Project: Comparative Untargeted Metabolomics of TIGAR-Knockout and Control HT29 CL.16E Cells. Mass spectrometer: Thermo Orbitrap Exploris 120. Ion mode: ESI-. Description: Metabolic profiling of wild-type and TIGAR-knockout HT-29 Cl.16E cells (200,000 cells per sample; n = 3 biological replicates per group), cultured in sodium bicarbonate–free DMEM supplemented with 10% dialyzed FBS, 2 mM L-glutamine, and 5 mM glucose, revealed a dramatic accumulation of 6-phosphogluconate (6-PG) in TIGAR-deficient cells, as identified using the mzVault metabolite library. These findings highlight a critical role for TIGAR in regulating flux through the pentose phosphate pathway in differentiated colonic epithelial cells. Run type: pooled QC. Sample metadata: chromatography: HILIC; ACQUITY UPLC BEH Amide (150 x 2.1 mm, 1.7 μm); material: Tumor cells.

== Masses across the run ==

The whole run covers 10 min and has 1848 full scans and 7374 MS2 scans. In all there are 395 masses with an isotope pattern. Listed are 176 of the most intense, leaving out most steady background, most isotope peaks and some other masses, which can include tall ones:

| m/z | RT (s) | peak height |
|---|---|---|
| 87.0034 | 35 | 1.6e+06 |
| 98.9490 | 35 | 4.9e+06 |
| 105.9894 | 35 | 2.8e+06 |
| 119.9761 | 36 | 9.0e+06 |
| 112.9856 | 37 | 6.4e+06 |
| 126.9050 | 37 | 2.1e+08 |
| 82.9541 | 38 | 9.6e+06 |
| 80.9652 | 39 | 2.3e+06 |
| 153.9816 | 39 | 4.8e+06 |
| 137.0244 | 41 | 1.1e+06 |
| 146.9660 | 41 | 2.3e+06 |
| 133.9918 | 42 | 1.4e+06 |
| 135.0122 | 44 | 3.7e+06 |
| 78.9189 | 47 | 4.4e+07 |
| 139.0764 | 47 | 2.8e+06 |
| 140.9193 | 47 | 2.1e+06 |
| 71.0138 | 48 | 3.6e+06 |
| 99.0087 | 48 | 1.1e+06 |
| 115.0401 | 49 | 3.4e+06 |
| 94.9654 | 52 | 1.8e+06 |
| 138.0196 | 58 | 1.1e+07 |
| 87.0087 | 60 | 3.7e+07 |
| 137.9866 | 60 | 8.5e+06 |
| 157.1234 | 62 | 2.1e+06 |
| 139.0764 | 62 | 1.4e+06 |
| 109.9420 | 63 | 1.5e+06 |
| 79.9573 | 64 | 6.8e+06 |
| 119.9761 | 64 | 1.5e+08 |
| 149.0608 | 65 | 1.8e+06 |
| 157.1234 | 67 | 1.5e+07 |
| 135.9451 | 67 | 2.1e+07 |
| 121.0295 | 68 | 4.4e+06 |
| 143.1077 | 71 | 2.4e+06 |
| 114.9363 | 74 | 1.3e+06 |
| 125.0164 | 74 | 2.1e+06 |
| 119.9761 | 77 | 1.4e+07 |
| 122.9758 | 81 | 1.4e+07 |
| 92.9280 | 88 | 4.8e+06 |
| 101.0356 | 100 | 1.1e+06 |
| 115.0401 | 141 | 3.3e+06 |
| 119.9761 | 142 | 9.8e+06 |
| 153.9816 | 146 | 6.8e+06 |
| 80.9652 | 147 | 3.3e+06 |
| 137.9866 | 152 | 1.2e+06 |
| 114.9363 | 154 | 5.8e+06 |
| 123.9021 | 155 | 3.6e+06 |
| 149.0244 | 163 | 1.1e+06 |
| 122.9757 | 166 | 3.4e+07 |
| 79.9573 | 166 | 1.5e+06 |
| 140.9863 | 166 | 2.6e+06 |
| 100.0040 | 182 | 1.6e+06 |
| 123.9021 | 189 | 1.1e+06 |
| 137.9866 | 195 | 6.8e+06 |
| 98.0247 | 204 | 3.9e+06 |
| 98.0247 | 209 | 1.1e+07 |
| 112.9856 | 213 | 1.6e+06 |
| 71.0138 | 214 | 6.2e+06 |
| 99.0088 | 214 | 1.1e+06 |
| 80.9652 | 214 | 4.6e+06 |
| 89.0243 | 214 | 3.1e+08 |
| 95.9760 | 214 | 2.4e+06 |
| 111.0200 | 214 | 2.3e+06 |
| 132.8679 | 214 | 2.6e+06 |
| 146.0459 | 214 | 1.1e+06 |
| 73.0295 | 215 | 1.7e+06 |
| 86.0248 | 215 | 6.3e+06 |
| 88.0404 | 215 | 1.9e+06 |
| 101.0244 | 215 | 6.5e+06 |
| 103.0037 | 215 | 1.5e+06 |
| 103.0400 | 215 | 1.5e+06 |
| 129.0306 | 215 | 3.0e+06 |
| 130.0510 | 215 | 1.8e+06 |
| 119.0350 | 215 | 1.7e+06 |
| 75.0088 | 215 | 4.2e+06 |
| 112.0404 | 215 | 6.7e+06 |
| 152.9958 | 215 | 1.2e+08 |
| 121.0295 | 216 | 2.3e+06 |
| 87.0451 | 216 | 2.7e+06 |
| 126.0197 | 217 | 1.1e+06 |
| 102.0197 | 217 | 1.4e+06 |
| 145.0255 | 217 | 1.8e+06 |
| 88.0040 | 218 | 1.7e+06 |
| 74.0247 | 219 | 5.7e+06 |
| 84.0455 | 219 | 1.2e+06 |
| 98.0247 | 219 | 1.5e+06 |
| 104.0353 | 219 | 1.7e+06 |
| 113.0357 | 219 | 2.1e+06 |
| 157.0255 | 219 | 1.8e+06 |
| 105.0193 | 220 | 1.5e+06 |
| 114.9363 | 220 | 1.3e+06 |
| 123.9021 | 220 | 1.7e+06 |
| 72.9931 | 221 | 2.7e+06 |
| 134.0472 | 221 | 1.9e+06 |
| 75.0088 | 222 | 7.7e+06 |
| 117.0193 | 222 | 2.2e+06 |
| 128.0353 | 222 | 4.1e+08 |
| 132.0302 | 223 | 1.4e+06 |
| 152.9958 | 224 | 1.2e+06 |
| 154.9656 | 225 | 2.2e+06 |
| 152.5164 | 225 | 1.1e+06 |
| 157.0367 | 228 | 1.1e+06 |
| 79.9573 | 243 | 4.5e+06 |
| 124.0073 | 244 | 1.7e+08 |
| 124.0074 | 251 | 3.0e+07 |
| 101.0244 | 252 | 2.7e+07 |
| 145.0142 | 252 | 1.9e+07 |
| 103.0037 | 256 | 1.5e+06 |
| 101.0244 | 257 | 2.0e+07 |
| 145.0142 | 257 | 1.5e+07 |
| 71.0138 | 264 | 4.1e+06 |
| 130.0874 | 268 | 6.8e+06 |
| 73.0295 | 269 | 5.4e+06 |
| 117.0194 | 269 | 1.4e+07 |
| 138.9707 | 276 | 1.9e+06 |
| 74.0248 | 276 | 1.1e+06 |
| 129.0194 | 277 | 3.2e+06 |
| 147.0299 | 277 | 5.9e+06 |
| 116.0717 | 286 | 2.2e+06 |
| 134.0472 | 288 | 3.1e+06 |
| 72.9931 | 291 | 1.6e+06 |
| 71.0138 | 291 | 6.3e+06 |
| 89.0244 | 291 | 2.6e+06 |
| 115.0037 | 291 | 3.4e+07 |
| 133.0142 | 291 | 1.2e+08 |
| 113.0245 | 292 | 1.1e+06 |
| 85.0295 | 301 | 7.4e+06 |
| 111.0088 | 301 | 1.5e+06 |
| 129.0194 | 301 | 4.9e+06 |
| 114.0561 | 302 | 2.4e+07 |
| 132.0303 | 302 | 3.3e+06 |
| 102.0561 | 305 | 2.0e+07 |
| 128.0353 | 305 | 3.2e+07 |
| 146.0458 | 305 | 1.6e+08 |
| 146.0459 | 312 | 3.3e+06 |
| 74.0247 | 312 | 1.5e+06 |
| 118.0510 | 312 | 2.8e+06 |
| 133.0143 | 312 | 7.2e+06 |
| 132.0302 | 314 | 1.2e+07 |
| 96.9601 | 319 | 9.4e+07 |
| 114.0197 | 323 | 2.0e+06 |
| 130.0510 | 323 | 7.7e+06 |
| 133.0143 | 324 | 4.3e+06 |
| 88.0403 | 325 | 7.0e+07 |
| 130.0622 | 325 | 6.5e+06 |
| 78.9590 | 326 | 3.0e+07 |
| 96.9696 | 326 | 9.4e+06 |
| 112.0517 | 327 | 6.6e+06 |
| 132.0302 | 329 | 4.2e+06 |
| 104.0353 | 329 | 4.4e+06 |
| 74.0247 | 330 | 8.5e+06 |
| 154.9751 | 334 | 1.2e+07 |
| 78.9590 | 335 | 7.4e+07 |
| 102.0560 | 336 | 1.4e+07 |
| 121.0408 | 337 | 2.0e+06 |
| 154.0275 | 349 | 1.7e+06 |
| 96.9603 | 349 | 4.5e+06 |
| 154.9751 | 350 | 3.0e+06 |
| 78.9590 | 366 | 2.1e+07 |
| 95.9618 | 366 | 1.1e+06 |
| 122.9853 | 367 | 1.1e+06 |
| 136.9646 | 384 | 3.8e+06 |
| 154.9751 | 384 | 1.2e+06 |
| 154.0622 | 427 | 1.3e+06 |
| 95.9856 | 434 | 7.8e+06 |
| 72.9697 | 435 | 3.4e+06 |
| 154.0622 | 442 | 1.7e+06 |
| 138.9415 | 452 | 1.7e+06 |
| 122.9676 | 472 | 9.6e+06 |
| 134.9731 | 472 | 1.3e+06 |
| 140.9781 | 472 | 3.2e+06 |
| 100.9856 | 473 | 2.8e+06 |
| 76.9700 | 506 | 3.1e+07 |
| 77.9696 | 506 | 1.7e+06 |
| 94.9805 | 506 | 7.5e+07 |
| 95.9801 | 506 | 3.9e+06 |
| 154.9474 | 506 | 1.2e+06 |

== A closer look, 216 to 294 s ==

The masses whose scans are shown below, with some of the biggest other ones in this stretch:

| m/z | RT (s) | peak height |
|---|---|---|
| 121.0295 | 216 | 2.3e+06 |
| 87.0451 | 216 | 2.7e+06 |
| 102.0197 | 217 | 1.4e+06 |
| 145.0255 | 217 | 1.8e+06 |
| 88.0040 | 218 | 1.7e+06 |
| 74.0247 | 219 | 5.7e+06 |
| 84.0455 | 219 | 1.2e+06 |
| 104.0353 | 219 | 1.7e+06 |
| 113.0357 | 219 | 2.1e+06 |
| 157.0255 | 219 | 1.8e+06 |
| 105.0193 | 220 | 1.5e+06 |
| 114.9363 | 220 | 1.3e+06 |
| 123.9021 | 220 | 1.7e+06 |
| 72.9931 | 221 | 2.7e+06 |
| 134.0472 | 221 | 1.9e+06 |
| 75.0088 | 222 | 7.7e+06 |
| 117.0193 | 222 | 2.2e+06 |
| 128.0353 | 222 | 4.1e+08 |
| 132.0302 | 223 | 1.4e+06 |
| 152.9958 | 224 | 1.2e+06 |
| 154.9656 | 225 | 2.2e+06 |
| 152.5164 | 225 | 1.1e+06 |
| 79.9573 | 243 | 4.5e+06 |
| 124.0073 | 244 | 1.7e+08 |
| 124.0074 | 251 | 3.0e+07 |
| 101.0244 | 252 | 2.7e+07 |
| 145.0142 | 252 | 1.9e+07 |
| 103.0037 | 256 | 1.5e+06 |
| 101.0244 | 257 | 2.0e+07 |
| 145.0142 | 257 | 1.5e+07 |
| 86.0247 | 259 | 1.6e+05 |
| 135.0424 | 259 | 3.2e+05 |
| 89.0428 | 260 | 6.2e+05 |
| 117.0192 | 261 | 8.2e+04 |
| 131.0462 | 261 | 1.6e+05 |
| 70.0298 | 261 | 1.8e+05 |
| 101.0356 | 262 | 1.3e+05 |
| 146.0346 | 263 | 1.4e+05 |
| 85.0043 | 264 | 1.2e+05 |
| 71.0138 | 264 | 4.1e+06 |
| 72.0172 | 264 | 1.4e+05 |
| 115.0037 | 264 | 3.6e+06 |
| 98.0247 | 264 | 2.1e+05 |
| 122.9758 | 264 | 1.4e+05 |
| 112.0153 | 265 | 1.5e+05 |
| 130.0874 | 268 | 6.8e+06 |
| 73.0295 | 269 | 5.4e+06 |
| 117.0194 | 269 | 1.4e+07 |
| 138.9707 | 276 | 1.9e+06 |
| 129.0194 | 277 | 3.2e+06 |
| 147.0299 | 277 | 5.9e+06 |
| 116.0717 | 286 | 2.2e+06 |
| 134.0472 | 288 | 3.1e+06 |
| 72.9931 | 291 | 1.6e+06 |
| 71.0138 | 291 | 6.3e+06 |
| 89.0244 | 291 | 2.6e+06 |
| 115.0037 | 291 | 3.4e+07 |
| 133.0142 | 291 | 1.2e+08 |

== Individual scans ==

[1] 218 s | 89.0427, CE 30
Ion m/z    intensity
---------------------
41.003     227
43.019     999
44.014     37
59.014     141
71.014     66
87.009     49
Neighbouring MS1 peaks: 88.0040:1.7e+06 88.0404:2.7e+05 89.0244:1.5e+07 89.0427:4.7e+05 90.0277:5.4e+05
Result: Tentative composition C4H9S-. The spectrum may be mixed.

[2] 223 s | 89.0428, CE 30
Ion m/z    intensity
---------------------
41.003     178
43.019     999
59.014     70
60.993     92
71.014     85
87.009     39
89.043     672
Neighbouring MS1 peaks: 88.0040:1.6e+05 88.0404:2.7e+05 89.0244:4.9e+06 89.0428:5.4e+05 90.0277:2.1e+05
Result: Tentative composition C4H9S-. The spectrum may be mixed.

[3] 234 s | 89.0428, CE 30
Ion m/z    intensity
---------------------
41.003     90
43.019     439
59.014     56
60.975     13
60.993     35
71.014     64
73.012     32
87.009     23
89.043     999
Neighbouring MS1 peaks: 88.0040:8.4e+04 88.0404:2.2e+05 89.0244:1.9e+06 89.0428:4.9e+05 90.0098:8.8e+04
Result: Tentative composition C4H9S-. The spectrum may be mixed.

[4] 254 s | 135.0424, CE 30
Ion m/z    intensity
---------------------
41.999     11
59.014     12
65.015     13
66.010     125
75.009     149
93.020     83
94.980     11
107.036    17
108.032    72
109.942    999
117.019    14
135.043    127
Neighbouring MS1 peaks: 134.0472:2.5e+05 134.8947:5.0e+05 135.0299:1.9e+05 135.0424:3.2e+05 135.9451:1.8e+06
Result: Tentative composition C4H3N6-. The call may need more than this one scan. The spectrum may be mixed.

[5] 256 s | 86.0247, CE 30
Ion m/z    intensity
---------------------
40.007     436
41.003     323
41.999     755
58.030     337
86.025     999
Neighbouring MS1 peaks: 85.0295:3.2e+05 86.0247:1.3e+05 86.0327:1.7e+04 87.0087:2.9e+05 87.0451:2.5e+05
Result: Composition C3H4NO2-; not identified further. (p = 0.99).
Peak formulas, by exact mass: 41.003 C2HO- | 41.999 CNO- | 58.030 C2H4NO- | 86.025 C3H4NO2- precursor

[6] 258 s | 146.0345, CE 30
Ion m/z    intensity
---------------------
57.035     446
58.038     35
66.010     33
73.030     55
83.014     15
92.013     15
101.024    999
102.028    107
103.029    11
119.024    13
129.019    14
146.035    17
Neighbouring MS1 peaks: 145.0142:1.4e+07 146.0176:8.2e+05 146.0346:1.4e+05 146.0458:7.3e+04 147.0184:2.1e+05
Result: Low-mass fragments fit 101.024 C4H5O3-, 73.030 C3H5O2-. No confident formula. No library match. The spectrum may be mixed.

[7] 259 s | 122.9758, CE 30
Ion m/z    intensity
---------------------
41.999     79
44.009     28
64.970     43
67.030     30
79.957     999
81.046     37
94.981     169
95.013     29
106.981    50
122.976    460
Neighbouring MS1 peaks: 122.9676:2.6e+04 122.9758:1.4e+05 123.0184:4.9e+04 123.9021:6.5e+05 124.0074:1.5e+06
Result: Composition C2H3O4S-; not identified further. (p = 1.00). Likely class: Organic sulfonic acids and derivatives.
Peak formulas, by exact mass: 64.970 HO2S- | 94.981 CH3O3S- | 122.976 C2H3O4S- precursor

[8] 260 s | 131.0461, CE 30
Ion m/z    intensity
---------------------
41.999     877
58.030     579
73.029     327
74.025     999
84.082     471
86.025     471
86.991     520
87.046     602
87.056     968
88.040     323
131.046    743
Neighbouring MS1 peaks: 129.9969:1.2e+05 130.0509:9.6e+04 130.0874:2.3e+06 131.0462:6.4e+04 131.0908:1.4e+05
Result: Composition C4H7N2O3-; not identified further. (p = 1.00). Likely class: Carboxylic acids and derivatives.
Peak formulas, by exact mass: 41.999 CNO- | 58.030 C2H4NO- | 73.029 C3H5O2- | 74.025 C2H4NO2- | 86.025 C3H4NO2- | 87.056 C3H7N2O- | 88.040 C3H6NO2- | 131.046 C4H7N2O3- precursor

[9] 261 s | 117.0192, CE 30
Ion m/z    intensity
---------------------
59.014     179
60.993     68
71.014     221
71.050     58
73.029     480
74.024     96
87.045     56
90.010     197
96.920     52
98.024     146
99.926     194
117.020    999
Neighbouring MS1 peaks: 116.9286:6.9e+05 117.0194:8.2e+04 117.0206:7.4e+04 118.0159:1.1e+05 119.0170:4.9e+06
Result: Composition C4H5O4-; not identified further. (p = 1.00).
Peak formulas, by exact mass: 59.014 C2H3O2- | 60.993 CHO3- | 71.014 C3H3O2- | 73.029 C3H5O2- | 117.020 C4H5O4- precursor

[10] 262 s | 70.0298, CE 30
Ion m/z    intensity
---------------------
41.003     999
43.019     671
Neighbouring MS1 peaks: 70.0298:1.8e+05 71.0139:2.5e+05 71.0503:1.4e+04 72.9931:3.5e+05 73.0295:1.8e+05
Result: Composition C3H4NO-; not identified further. This ion alone may not settle the call. (p = 0.98).
Peak formulas, by exact mass: 41.003 C2HO- | 43.019 C2H3O-

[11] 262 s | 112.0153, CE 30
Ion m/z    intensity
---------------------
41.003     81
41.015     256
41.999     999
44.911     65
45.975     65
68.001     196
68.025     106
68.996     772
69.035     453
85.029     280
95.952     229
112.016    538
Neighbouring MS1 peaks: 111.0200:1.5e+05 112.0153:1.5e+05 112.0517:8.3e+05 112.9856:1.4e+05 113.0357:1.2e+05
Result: C3H2N3O2-; most likely C3H3N3O2 as [M-H]-. No structure assigned. The spectrum may be mixed.

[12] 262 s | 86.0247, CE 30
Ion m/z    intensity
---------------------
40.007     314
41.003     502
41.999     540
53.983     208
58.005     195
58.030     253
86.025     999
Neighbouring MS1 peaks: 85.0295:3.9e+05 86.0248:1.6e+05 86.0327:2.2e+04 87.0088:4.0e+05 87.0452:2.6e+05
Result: Composition C3H4NO2-; not identified further. (p = 0.99).
Peak formulas, by exact mass: 41.003 C2HO- | 41.999 CNO- | 58.030 C2H4NO- | 86.025 C3H4NO2- precursor

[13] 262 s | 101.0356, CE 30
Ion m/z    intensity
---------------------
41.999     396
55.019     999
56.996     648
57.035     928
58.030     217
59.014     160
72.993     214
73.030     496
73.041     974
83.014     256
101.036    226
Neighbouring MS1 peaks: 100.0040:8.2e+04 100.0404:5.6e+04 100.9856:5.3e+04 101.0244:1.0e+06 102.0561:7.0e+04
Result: C3H5N2O2-; most likely C3H6N2O2 as [M-H]-. No structure assigned. The spectrum may be mixed.

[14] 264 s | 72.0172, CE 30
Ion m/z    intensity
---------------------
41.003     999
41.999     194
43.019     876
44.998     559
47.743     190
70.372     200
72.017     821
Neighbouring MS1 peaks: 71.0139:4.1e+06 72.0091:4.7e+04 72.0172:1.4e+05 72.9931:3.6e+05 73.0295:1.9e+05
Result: Tentatively Acrylic acid, C=CC(=O)O (C3H4O2, [M-H]-). What was isolated is the M+1 isotope of that ion. (p = 0.54)

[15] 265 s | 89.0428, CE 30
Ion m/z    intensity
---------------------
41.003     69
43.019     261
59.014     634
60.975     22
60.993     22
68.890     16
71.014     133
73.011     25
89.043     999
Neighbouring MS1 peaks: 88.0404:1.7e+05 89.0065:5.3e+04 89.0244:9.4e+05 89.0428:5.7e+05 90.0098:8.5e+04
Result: Tentative composition C4H9S-. The spectrum may be mixed.

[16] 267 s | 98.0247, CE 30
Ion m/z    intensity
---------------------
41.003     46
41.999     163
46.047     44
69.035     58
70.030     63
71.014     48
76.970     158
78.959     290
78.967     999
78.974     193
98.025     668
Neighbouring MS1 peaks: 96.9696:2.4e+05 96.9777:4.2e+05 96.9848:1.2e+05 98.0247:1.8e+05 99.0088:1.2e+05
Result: Tentative composition C4H4NO2-.

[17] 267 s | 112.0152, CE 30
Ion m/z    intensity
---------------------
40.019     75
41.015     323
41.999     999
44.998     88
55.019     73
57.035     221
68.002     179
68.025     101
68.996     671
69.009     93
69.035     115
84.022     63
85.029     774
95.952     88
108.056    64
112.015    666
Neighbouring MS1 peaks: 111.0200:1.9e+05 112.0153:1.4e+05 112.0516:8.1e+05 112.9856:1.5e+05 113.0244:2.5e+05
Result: C3H2N3O2-; most likely C3H3N3O2 as [M-H]-. No structure assigned. The spectrum may be mixed.

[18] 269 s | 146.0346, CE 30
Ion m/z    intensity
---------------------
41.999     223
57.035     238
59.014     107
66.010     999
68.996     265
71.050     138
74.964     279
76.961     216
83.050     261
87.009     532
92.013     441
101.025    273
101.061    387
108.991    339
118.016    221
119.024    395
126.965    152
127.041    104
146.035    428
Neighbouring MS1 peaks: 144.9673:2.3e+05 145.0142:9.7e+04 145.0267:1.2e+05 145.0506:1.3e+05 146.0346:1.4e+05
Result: Neutral losses: HCN to 119.024. Low-mass fragments fit 101.025 C4H5O3-, 87.009 C3H3O3-, 83.050 C5H7O-. No confident formula. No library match.

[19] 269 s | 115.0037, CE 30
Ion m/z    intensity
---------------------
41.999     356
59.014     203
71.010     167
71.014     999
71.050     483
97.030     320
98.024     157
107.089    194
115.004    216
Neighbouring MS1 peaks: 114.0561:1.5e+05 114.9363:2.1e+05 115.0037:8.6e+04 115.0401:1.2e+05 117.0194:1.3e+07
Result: Composition C4H3O4-; not identified further. The spectrum may be mixed.

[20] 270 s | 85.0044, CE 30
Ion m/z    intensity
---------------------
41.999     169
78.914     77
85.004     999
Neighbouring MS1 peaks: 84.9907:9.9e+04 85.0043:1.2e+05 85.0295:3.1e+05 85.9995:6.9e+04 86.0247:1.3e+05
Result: Composition C2HN2O2-; not identified further. A better scan would help confirm this. (p = 0.90) The spectrum may be mixed.
Peak formulas, by exact mass: 41.999 CNO- | 85.004 C2HN2O2- precursor

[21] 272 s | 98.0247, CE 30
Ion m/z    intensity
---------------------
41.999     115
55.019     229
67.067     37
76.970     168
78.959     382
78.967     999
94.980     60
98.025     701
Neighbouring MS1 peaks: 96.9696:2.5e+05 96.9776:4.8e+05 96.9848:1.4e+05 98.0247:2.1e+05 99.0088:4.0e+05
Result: Tentative composition C4H4NO2-.

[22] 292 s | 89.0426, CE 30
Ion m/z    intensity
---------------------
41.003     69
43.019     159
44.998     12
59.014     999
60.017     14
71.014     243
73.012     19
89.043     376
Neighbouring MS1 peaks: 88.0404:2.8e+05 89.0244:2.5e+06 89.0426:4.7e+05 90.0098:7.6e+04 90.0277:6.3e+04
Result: No confident formula. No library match. The spectrum may be mixed.

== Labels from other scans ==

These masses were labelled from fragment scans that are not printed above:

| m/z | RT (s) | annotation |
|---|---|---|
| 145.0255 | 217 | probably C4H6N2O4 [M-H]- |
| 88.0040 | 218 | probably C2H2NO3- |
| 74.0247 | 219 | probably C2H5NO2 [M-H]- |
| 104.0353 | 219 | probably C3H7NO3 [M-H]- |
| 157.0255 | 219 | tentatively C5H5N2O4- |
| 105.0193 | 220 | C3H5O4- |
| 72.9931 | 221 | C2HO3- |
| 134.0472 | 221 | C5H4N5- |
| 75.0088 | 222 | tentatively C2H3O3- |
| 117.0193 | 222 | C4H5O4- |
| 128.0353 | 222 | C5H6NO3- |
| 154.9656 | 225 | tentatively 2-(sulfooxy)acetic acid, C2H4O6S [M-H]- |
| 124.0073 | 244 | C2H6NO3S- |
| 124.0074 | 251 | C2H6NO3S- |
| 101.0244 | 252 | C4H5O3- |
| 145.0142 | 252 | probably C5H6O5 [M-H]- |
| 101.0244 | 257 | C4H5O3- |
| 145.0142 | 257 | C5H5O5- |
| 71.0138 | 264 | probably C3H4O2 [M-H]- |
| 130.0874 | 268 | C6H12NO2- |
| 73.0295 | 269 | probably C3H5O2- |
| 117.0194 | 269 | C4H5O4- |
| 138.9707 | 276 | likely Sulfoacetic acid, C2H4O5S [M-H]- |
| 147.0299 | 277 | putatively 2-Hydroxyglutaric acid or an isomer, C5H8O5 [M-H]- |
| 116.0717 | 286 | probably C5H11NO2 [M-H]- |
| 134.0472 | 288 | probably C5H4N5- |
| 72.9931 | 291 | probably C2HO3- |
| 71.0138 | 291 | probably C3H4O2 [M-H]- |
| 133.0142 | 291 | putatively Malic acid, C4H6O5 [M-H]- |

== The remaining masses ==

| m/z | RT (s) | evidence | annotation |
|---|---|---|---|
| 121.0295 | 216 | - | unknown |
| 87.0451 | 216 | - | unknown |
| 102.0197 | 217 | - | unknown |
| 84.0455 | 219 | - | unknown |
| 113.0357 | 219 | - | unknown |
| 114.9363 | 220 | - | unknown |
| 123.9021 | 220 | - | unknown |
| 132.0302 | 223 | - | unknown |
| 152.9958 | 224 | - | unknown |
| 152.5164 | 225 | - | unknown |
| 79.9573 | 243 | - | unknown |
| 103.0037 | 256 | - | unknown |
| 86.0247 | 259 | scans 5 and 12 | C3H4NO2- |
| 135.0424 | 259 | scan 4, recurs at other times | tentatively C4H3N6- (the spectrum may be mixed) (perhaps background, or a peak's tail) |
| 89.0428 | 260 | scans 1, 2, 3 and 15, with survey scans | probably an isotope peak of 87.0451, and not the ion that its scan alone suggests |
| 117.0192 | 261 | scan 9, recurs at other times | C4H5O4- (perhaps background, or a peak's tail) |
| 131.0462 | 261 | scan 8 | C4H7N2O3- |
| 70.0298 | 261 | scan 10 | probably C3H4NO- |
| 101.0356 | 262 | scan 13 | probably C3H6N2O2 [M-H]- (the spectrum may be mixed) |
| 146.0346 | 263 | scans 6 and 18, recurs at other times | unknown (perhaps background, or a peak's tail) |
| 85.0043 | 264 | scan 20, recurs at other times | probably C2HN2O2- (the spectrum may be mixed) (perhaps background, or a peak's tail) |
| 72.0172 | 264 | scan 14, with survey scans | probably an isotope peak of 71.0138 |
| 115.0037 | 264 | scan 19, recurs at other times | probably C4H3O4- (the spectrum may be mixed) (perhaps background, or a peak's tail) |
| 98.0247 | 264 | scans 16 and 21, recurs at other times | tentatively C4H4NO2- (perhaps background, or a peak's tail) |
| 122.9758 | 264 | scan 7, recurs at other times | C2H3O4S- (perhaps background, or a peak's tail) |
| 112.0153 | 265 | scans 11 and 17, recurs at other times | probably C3H3N3O2 [M-H]- (the spectrum may be mixed) (perhaps background, or a peak's tail) |
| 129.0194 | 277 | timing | probably [M-H-H2O]- of the molecule that gives 147.0299 (putatively 2-Hydroxyglutaric acid or an isomer) |
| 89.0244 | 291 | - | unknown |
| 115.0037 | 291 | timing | probably [M-H-H2O]- of the molecule that gives 133.0142 (putatively Malic acid) |

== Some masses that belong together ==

- At 277 s, 2 masses probably come from one molecule, putatively 2-Hydroxyglutaric acid or an isomer (C5H8O5): 147.0299 [M-H]- and 129.0194 [M-H-H2O]-.
- At 291 s, 2 masses probably come from one molecule, putatively Malic acid (C4H6O5): 133.0142 [M-H]- and 115.0037 [M-H-H2O]-.